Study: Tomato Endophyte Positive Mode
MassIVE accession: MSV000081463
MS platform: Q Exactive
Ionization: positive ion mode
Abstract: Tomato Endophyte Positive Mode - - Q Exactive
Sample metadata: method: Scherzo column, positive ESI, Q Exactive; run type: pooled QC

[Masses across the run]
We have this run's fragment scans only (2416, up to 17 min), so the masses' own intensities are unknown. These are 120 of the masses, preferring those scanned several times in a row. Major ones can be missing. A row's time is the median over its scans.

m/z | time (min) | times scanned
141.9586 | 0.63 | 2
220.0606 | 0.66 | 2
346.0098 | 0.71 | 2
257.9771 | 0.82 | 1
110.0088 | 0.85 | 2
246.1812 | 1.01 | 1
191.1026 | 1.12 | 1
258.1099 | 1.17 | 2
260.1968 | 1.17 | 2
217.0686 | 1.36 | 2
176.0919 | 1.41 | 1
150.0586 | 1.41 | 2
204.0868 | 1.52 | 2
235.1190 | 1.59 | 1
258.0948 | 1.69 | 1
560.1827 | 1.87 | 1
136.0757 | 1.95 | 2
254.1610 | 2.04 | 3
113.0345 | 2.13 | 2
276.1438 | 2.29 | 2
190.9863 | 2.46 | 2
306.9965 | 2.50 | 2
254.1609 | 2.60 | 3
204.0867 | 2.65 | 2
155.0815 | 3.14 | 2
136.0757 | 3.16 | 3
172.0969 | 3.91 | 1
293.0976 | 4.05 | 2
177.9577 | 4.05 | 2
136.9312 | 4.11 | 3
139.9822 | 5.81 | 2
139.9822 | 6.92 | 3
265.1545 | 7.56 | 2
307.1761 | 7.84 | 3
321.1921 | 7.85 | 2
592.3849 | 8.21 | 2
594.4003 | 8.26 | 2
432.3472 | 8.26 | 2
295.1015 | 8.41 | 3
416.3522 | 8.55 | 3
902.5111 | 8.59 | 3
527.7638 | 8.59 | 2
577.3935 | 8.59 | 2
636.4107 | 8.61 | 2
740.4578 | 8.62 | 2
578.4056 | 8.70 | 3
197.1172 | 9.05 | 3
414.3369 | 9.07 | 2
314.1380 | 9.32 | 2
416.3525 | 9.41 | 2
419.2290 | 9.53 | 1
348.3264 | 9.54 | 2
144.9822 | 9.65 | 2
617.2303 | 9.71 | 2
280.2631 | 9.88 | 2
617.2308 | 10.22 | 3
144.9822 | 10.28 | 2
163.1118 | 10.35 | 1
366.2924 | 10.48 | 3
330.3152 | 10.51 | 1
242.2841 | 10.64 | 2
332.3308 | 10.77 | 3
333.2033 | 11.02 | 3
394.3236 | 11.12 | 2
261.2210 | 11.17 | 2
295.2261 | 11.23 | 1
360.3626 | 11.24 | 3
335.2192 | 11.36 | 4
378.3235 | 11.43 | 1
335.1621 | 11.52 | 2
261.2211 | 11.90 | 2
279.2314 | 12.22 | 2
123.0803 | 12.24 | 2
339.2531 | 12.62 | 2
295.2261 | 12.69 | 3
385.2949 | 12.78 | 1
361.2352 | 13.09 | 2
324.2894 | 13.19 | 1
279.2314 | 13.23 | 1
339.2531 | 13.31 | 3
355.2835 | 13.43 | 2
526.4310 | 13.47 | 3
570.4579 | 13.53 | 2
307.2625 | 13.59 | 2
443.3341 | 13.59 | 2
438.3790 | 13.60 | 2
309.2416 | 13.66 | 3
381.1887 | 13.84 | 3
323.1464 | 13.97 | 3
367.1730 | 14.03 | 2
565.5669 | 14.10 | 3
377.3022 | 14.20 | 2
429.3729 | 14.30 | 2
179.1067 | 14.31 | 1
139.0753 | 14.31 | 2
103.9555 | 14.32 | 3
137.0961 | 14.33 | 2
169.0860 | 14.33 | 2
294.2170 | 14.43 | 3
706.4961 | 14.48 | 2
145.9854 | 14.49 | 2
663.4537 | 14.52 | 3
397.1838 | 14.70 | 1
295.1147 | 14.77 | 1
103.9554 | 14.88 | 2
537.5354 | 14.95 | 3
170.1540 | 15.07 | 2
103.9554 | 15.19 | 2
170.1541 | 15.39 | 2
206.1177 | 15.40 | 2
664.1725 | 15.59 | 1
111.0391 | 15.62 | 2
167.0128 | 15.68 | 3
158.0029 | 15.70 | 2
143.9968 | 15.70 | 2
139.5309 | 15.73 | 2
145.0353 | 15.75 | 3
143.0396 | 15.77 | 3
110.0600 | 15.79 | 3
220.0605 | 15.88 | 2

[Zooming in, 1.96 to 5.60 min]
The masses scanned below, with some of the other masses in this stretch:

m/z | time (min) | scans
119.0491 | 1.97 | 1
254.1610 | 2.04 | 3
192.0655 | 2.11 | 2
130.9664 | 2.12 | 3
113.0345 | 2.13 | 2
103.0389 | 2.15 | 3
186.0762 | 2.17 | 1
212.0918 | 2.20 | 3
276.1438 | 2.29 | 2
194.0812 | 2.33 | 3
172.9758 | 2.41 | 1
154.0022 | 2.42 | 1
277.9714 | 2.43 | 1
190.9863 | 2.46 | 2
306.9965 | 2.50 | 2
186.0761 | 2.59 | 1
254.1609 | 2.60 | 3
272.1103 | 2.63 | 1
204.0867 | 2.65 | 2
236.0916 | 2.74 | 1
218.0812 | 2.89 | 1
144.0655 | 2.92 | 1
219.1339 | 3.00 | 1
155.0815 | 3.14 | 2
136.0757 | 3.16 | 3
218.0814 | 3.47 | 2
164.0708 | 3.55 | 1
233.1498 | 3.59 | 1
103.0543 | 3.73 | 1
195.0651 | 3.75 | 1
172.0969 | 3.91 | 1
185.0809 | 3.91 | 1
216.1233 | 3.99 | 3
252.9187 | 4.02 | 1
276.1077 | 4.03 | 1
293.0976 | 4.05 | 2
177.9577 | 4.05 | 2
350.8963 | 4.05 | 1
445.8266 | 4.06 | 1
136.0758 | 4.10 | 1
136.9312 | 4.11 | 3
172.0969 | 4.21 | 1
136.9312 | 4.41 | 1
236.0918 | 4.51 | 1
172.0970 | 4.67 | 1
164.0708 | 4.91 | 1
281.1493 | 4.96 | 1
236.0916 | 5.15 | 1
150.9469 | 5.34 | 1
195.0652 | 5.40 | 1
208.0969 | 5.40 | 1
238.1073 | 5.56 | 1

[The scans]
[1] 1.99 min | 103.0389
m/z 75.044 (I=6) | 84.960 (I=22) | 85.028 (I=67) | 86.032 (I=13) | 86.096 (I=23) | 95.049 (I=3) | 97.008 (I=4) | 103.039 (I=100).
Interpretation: Losses from the precursor: H2O to 85.028. Low-mass fragments fit 85.028 C4H5O2+, 75.044 C3H7O2+. No formula scored well. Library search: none.

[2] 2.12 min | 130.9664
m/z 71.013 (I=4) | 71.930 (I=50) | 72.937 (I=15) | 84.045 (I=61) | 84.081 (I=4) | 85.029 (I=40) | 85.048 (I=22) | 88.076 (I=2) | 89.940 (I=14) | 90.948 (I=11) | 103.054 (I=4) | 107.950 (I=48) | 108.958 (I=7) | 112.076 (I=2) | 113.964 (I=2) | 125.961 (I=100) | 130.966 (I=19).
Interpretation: Reads as iron adduct ion (FeC2H5NO2+). (p = 0.97)

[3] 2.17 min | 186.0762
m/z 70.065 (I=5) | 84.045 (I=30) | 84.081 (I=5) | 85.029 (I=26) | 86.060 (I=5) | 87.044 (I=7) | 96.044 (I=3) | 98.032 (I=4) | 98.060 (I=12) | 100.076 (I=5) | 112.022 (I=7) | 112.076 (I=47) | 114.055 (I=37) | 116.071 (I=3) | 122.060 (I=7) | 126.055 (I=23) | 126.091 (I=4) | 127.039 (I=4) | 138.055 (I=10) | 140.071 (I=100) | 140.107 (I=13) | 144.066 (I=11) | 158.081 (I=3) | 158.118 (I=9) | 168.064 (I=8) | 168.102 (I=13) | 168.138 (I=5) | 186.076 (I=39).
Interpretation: The ion is C8H12NO4+. (p = 1.00).
Fragment ions:
- 186.076 = C8H12NO4+ precursor
- 144.066 = C6H10NO3+
- 140.071 = C7H10NO2+
- 138.055 = C7H8NO2+
- 127.039 = C6H7O3+
- 126.055 = C6H8NO2+
- 122.060 = C7H8NO+
- 114.055 = C5H8NO2+
- 112.076 = C6H10NO+
- 100.076 = C5H10NO+
- 98.060 = C5H8NO+
- 87.044 = C4H7O2+
- 86.060 = C4H8NO+
- 85.029 = C4H5O2+
- 84.081 = C5H10N+
- 84.045 = C4H6NO+
- 70.065 = C4H8N+

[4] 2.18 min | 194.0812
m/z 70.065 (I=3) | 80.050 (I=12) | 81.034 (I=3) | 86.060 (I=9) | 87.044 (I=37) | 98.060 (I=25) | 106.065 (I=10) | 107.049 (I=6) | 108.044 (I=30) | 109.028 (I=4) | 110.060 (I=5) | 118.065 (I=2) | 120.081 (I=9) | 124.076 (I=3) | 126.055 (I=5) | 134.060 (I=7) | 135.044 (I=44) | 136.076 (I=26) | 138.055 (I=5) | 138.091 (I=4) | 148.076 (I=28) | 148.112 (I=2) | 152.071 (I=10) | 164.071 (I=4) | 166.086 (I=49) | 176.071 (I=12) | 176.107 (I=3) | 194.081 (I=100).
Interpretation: The ion is C10H12NO3+. (p = 0.99).
Fragment ions:
- 194.081 = C10H12NO3+ precursor
- 176.071 = C10H10NO2+
- 166.086 = C9H12NO2+
- 164.071 = C9H10NO2+
- 152.071 = C8H10NO2+
- 148.076 = C9H10NO+
- 138.091 = C8H12NO+
- 138.055 = C7H8NO2+
- 136.076 = C8H10NO+
- 135.044 = C8H7O2+
- 134.060 = C8H8NO+
- 126.055 = C6H8NO2+
- 124.076 = C7H10NO+
- 120.081 = C8H10N+
- 118.065 = C8H8N+
- 110.060 = C6H8NO+
- 109.028 = C6H5O2+
- 108.044 = C6H6NO+
- 107.049 = C7H7O+
- 106.065 = C7H8N+
- 98.060 = C5H8NO+
- 87.044 = C4H7O2+
- 86.060 = C4H8NO+
- 81.034 = C5H5O+
- 80.050 = C5H6N+
- 70.065 = C4H8N+

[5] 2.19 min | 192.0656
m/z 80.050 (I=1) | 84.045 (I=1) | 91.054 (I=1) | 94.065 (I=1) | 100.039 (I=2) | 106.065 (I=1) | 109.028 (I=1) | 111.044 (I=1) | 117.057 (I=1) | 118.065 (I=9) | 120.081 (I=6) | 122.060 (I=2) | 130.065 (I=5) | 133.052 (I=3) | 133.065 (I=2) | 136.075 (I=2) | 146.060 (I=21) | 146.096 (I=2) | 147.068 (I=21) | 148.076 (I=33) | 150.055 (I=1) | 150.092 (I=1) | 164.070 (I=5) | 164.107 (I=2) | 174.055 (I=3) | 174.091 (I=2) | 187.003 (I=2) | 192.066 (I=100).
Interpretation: The ion is C10H10NO3+. (p = 0.99).
Fragment ions:
- 192.066 = C10H10NO3+ precursor
- 174.055 = C10H8NO2+
- 164.070 = C9H10NO2+
- 150.055 = C8H8NO2+
- 148.076 = C9H10NO+
- 147.068 = C9H9NO+•
- 146.060 = C9H8NO+
- 136.075 = C8H10NO+
- 133.065 = C9H9O+
- 133.052 = C8H7NO+•
- 130.065 = C9H8N+
- 122.060 = C7H8NO+
- 120.081 = C8H10N+
- 118.065 = C8H8N+
- 106.065 = C7H8N+
- 100.039 = C4H6NO2+
- 84.045 = C4H6NO+

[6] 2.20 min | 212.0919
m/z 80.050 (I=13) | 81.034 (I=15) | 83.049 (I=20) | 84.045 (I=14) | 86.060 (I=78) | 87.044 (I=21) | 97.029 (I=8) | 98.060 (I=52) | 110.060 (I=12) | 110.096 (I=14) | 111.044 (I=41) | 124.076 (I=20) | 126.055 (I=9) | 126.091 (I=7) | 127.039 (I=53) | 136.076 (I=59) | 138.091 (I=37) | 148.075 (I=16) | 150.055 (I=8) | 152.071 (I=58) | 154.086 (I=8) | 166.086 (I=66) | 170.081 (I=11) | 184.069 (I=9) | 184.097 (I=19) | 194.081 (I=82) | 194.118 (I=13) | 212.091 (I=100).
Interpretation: The ion is C10H14NO4+. (p = 0.99).
Fragment ions:
- 212.091 = C10H14NO4+ precursor
- 194.081 = C10H12NO3+
- 184.097 = C9H14NO3+
- 170.081 = C8H12NO3+
- 166.086 = C9H12NO2+
- 154.086 = C8H12NO2+
- 152.071 = C8H10NO2+
- 150.055 = C8H8NO2+
- 148.075 = C9H10NO+
- 138.091 = C8H12NO+
- 136.076 = C8H10NO+
- 127.039 = C6H7O3+
- 126.091 = C7H12NO+
- 126.055 = C6H8NO2+
- 124.076 = C7H10NO+
- 111.044 = C6H7O2+
- 110.096 = C7H12N+
- 110.060 = C6H8NO+
- 98.060 = C5H8NO+
- 97.029 = C5H5O2+
- 87.044 = C4H7O2+
- 86.060 = C4H8NO+
- 84.045 = C4H6NO+
- 83.049 = C5H7O+
- 81.034 = C5H5O+
- 80.050 = C5H6N+

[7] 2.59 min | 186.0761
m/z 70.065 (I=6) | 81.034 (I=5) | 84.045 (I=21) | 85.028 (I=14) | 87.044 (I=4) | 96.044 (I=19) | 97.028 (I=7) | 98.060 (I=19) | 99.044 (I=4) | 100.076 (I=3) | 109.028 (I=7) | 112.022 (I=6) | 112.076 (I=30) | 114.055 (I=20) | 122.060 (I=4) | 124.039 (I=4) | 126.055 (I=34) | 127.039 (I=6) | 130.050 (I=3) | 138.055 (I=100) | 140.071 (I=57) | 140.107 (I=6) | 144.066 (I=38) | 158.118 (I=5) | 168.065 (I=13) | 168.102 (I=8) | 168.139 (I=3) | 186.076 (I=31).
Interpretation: The ion is C8H12NO4+. This scan alone may not settle the call. (p = 0.98).
Fragment ions:
- 186.076 = C8H12NO4+ precursor
- 168.065 = C8H10NO3+
- 144.066 = C6H10NO3+
- 140.071 = C7H10NO2+
- 138.055 = C7H8NO2+
- 127.039 = C6H7O3+
- 126.055 = C6H8NO2+
- 122.060 = C7H8NO+
- 114.055 = C5H8NO2+
- 112.076 = C6H10NO+
- 109.028 = C6H5O2+
- 98.060 = C5H8NO+
- 97.028 = C5H5O2+
- 96.044 = C5H6NO+
- 87.044 = C4H7O2+
- 85.028 = C4H5O2+
- 84.045 = C4H6NO+
- 81.034 = C5H5O+
- 70.065 = C4H8N+

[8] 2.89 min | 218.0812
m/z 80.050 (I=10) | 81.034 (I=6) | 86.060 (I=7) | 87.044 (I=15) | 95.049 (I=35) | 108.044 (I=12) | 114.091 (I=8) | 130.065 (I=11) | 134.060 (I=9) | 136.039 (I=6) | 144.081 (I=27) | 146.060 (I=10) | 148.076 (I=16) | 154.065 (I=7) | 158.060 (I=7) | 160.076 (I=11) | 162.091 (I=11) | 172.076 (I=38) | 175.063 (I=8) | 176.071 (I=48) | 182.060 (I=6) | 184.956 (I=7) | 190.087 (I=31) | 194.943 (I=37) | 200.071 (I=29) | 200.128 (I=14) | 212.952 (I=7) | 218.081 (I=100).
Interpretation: The ion is C12H12NO3+. (p = 0.99).
Ranked candidates:
- O=Cc1ccc(CO)n1Cc1ccc(CO)o1 as [M+H-H2O]+ (0.19)
- 7-hydroxy-4,4a,6,7-tetrahydrophenoxazin-3-one, O=C1C=CC2=NC3=C(CC(O)C=C3)OC2C1 as [M+H]+ (0.03)
- other (0.78)
Fragment ions:
- 218.081 = C12H12NO3+ precursor
- 200.071 = C12H10NO2+
- 190.087 = C11H12NO2+
- 182.060 = C12H8NO+
- 176.071 = C10H10NO2+
- 175.063 = C10H9NO2+•
- 172.076 = C11H10NO+
- 162.091 = C10H12NO+
- 160.076 = C10H10NO+
- 158.060 = C10H8NO+
- 154.065 = C11H8N+
- 148.076 = C9H10NO+
- 146.060 = C9H8NO+
- 144.081 = C10H10N+
- 136.039 = C7H6NO2+
- 134.060 = C8H8NO+
- 130.065 = C9H8N+
- 108.044 = C6H6NO+
- 95.049 = C6H7O+
- 87.044 = C4H7O2+
- 86.060 = C4H8NO+
- 81.034 = C5H5O+
- 80.050 = C5H6N+

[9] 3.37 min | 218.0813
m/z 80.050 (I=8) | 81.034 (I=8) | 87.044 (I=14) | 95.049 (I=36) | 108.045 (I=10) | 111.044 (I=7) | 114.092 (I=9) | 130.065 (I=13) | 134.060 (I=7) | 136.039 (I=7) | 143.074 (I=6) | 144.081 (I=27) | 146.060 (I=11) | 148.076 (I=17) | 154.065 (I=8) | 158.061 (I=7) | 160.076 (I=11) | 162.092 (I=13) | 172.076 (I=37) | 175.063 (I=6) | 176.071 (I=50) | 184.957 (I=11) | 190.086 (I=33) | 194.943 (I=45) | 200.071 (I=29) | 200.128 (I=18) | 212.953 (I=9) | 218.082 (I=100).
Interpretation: The ion is C12H12NO3+. (p = 0.99).
Ranked candidates:
- O=Cc1ccc(CO)n1Cc1ccc(CO)o1 as [M+H-H2O]+ (0.19)
- 7-hydroxy-4,4a,6,7-tetrahydrophenoxazin-3-one, O=C1C=CC2=NC3=C(CC(O)C=C3)OC2C1 as [M+H]+ (0.03)
- other (0.78)
Fragment ions:
- 218.082 = C12H12NO3+ precursor
- 200.071 = C12H10NO2+
- 190.086 = C11H12NO2+
- 176.071 = C10H10NO2+
- 175.063 = C10H9NO2+•
- 172.076 = C11H10NO+
- 162.092 = C10H12NO+
- 160.076 = C10H10NO+
- 158.061 = C10H8NO+
- 154.065 = C11H8N+
- 148.076 = C9H10NO+
- 146.060 = C9H8NO+
- 144.081 = C10H10N+
- 143.074 = C10H9N+•
- 136.039 = C7H6NO2+
- 134.060 = C8H8NO+
- 130.065 = C9H8N+
- 111.044 = C6H7O2+
- 108.045 = C6H6NO+
- 95.049 = C6H7O+
- 87.044 = C4H7O2+
- 81.034 = C5H5O+
- 80.050 = C5H6N+

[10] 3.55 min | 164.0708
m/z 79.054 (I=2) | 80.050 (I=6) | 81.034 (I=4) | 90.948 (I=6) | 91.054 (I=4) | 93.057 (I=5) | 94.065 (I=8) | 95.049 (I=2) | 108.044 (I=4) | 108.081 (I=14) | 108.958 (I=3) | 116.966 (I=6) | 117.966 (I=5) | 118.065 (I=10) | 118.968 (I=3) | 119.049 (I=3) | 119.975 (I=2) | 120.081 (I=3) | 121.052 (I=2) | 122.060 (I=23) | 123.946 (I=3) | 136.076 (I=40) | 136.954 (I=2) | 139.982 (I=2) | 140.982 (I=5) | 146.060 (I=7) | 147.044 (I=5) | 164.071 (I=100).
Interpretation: The ion is C9H10NO2+. (p = 1.00).
Fragment ions:
- 164.071 = C9H10NO2+ precursor
- 147.044 = C9H7O2+
- 146.060 = C9H8NO+
- 136.076 = C8H10NO+
- 122.060 = C7H8NO+
- 120.081 = C8H10N+
- 119.049 = C8H7O+
- 118.065 = C8H8N+
- 108.081 = C7H10N+
- 108.044 = C6H6NO+
- 95.049 = C6H7O+
- 94.065 = C6H8N+
- 93.057 = C6H7N+•
- 91.054 = C7H7+
- 81.034 = C5H5O+
- 80.050 = C5H6N+
- 79.054 = C6H7+

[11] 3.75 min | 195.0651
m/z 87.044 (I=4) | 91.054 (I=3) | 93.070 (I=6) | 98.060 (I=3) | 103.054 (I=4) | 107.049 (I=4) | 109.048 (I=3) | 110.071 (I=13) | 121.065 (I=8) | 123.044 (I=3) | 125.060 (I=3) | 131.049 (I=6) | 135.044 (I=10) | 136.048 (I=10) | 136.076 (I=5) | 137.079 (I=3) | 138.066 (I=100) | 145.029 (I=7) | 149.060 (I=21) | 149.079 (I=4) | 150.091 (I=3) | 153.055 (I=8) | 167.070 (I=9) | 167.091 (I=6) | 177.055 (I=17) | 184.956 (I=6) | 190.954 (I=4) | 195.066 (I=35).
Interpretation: The ion is C10H11O4+.

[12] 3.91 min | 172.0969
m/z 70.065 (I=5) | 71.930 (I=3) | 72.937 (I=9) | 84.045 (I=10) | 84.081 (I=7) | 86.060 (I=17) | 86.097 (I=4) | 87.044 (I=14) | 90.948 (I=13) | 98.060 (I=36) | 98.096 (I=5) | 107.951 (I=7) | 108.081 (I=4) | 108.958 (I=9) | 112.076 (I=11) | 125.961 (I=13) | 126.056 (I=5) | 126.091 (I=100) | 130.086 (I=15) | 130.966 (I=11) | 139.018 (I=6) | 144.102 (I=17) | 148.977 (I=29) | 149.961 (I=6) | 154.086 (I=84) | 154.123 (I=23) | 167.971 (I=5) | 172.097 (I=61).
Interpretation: Likely formula C8H13NO3 ([M+H]+, ion C8H14NO3+). (p = 0.74).
Fragment ions:
- 172.097 = C8H14NO3+ precursor
- 154.086 = C8H12NO2+
- 144.102 = C7H14NO2+
- 130.086 = C6H12NO2+
- 126.091 = C7H12NO+
- 126.056 = C6H8NO2+
- 112.076 = C6H10NO+
- 108.081 = C7H10N+
- 98.096 = C6H12N+
- 98.060 = C5H8NO+
- 87.044 = C4H7O2+
- 86.060 = C4H8NO+
- 84.081 = C5H10N+
- 84.045 = C4H6NO+
- 70.065 = C4H8N+

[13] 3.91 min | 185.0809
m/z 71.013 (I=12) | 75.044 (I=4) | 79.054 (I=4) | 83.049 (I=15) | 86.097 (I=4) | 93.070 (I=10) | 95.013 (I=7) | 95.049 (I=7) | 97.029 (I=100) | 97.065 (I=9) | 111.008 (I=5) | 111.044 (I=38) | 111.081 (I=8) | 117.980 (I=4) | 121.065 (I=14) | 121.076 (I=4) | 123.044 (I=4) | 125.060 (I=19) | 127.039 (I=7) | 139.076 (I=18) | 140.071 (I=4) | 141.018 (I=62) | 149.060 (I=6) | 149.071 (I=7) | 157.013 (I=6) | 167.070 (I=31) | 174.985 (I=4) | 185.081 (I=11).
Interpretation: The ion is C9H13O4+. (p = 1.00).
Fragment ions:
- 185.081 = C9H13O4+ precursor
- 167.070 = C9H11O3+
- 149.060 = C9H9O2+
- 141.018 = C6H5O4+
- 139.076 = C8H11O2+
- 127.039 = C6H7O3+
- 125.060 = C7H9O2+
- 121.065 = C8H9O+
- 111.081 = C7H11O+
- 111.044 = C6H7O2+
- 111.008 = C5H3O3+
- 97.065 = C6H9O+
- 97.029 = C5H5O2+
- 95.049 = C6H7O+
- 95.013 = C5H3O2+
- 93.070 = C7H9+
- 83.049 = C5H7O+
- 79.054 = C6H7+
- 71.013 = C3H3O2+

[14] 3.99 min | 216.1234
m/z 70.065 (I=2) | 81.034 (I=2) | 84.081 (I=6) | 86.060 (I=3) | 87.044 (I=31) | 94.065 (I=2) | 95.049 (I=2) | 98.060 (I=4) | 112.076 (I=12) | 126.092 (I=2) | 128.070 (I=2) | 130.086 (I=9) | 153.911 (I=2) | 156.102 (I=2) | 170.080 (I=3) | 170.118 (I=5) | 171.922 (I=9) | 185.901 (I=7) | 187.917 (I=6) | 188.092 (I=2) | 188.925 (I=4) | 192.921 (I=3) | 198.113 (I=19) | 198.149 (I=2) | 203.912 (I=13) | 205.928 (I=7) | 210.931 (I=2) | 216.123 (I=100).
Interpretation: Likely formula C10H17NO4 ([M+H]+, ion C10H18NO4+). (p = 0.83).
Fragment ions:
- 216.123 = C10H18NO4+ precursor
- 198.113 = C10H16NO3+
- 188.092 = C8H14NO4+
- 170.118 = C9H16NO2+
- 170.080 = C8H12NO3+
- 156.102 = C8H14NO2+
- 130.086 = C6H12NO2+
- 128.070 = C6H10NO2+
- 126.092 = C7H12NO+
- 112.076 = C6H10NO+
- 98.060 = C5H8NO+
- 95.049 = C6H7O+
- 94.065 = C6H8N+
- 87.044 = C4H7O2+
- 86.060 = C4H8NO+
- 84.081 = C5H10N+
- 81.034 = C5H5O+
- 70.065 = C4H8N+

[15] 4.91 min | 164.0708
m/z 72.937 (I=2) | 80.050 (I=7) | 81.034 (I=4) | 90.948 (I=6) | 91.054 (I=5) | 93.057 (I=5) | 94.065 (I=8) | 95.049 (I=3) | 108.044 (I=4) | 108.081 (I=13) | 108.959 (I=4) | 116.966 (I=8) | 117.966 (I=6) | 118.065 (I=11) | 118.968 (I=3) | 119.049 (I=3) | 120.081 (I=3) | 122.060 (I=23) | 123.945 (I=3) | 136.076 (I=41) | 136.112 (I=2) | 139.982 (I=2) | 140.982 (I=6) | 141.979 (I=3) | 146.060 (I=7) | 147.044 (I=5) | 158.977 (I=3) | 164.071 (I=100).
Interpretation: The ion is C9H10NO2+. (p = 1.00).
Fragment ions:
- 164.071 = C9H10NO2+ precursor
- 147.044 = C9H7O2+
- 146.060 = C9H8NO+
- 136.076 = C8H10NO+
- 122.060 = C7H8NO+
- 120.081 = C8H10N+
- 119.049 = C8H7O+
- 118.065 = C8H8N+
- 108.081 = C7H10N+
- 108.044 = C6H6NO+
- 95.049 = C6H7O+
- 94.065 = C6H8N+
- 93.057 = C6H7N+•
- 91.054 = C7H7+
- 81.034 = C5H5O+
- 80.050 = C5H6N+

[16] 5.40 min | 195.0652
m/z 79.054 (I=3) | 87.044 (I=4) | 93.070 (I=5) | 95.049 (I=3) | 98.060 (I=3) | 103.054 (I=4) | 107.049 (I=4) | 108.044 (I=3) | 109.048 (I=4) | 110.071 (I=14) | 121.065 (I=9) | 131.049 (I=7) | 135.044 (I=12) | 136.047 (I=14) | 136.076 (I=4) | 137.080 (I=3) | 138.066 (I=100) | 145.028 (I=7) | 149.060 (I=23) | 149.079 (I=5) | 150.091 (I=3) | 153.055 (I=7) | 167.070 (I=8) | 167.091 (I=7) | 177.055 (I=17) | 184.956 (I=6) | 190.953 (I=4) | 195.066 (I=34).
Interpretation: The ion is C10H11O4+.

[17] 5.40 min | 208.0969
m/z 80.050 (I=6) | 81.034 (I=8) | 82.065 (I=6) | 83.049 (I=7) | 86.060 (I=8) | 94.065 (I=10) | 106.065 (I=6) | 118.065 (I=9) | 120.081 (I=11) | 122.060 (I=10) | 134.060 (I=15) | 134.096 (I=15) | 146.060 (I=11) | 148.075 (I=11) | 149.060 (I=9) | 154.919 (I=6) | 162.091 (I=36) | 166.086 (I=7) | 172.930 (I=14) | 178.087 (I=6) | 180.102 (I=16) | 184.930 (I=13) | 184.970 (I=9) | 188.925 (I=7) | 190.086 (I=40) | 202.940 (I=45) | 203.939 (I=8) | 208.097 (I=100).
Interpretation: The ion is C11H14NO3+. (p = 0.97).
Fragment ions:
- 208.097 = C11H14NO3+ precursor
- 190.086 = C11H12NO2+
- 180.102 = C10H14NO2+
- 178.087 = C10H12NO2+
- 166.086 = C9H12NO2+
- 162.091 = C10H12NO+
- 149.060 = C9H9O2+
- 148.075 = C9H10NO+
- 146.060 = C9H8NO+
- 134.096 = C9H12N+
- 134.060 = C8H8NO+
- 122.060 = C7H8NO+
- 120.081 = C8H10N+
- 118.065 = C8H8N+
- 106.065 = C7H8N+
- 94.065 = C6H8N+
- 86.060 = C4H8NO+
- 83.049 = C5H7O+
- 82.065 = C5H8N+
- 81.034 = C5H5O+
- 80.050 = C5H6N+

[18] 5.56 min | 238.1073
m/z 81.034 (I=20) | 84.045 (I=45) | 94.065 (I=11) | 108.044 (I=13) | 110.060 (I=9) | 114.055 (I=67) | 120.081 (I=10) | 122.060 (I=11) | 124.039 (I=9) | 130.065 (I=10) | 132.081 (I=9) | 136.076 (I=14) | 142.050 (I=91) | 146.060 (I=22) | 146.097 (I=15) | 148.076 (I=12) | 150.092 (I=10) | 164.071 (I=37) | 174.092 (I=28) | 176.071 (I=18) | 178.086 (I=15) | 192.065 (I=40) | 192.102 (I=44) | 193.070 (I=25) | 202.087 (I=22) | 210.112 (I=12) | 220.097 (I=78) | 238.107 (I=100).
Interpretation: The ion is C12H16NO4+. (p = 0.99).
Ranked candidates for C12H15NO4 [M+H]+:
- CC1OC(=O)Cn2c(C=O)ccc2C(O)C1C (0.06)
- CC1OC(=O)C(n2c(C=O)ccc2CO)C1C (0.04)
- other (0.90)
Fragment ions:
- 238.107 = C12H16NO4+ precursor
- 220.097 = C12H14NO3+
- 210.112 = C11H16NO3+
- 202.087 = C12H12NO2+
- 192.102 = C11H14NO2+
- 192.065 = C10H10NO3+
- 178.086 = C10H12NO2+
- 176.071 = C10H10NO2+
- 174.092 = C11H12NO+
- 164.071 = C9H10NO2+
- 150.092 = C9H12NO+
- 148.076 = C9H10NO+
- 146.097 = C10H12N+
- 146.060 = C9H8NO+
- 142.050 = C6H8NO3+
- 136.076 = C8H10NO+
- 132.081 = C9H10N+
- 130.065 = C9H8N+
- 124.039 = C6H6NO2+
- 122.060 = C7H8NO+
- 120.081 = C8H10N+
- 114.055 = C5H8NO2+
- 110.060 = C6H8NO+
- 108.044 = C6H6NO+
- 94.065 = C6H8N+
- 84.045 = C4H6NO+
- 81.034 = C5H5O+

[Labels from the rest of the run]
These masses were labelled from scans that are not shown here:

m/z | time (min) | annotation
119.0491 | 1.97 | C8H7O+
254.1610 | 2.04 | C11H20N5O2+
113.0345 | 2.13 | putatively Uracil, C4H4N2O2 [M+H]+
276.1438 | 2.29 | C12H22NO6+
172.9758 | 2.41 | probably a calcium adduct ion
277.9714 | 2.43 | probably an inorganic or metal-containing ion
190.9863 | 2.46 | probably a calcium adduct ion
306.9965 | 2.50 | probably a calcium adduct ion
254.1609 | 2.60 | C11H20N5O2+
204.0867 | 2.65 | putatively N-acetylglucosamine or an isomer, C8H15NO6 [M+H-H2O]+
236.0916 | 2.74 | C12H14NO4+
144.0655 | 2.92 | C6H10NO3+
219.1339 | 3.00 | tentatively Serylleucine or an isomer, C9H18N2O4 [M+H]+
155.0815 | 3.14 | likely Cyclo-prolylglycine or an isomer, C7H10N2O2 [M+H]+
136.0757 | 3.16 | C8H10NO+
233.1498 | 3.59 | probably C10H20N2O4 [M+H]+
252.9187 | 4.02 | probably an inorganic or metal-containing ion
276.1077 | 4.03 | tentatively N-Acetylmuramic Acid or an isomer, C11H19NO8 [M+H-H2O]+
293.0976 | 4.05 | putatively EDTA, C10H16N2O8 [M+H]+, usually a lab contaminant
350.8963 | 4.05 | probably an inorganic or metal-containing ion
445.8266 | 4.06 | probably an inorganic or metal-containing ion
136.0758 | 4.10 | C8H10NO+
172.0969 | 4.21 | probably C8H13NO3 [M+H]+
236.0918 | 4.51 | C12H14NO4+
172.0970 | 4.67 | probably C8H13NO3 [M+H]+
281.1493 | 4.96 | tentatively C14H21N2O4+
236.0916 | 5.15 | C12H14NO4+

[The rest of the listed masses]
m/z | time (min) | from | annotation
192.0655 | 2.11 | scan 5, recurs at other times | C10H10NO3+ (perhaps background, or a peak's tail)
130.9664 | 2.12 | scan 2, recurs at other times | probably an iron adduct ion (perhaps background, or a peak's tail)
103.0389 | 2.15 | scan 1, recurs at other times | unassigned (perhaps background, or a peak's tail)
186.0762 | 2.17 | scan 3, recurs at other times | C8H12NO4+ (perhaps background, or a peak's tail)
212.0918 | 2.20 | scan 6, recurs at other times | C10H14NO4+ (perhaps background, or a peak's tail)
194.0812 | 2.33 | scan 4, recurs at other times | C10H12NO3+ (perhaps background, or a peak's tail)
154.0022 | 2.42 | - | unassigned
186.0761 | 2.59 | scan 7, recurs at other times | probably C8H12NO4+ (perhaps background, or a peak's tail)
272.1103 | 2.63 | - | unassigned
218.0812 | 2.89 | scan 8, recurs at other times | C12H12NO3+ (perhaps background, or a peak's tail)
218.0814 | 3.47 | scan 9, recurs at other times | C12H12NO3+ (perhaps background, or a peak's tail)
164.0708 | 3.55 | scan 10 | C9H10NO2+
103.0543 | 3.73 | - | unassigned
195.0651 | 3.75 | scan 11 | probably C10H11O4+
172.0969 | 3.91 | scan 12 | probably C8H13NO3 [M+H]+
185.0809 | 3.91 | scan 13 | C9H13O4+
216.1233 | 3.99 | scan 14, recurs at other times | probably C10H17NO4 [M+H]+ (perhaps background, or a peak's tail)
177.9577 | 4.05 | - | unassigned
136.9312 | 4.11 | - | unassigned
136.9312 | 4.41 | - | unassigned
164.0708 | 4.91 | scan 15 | C9H10NO2+
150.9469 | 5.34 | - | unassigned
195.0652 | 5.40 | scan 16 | probably C10H11O4+
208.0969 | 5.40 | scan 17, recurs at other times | C11H14NO3+ (perhaps background, or a peak's tail)
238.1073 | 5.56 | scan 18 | C12H16NO4+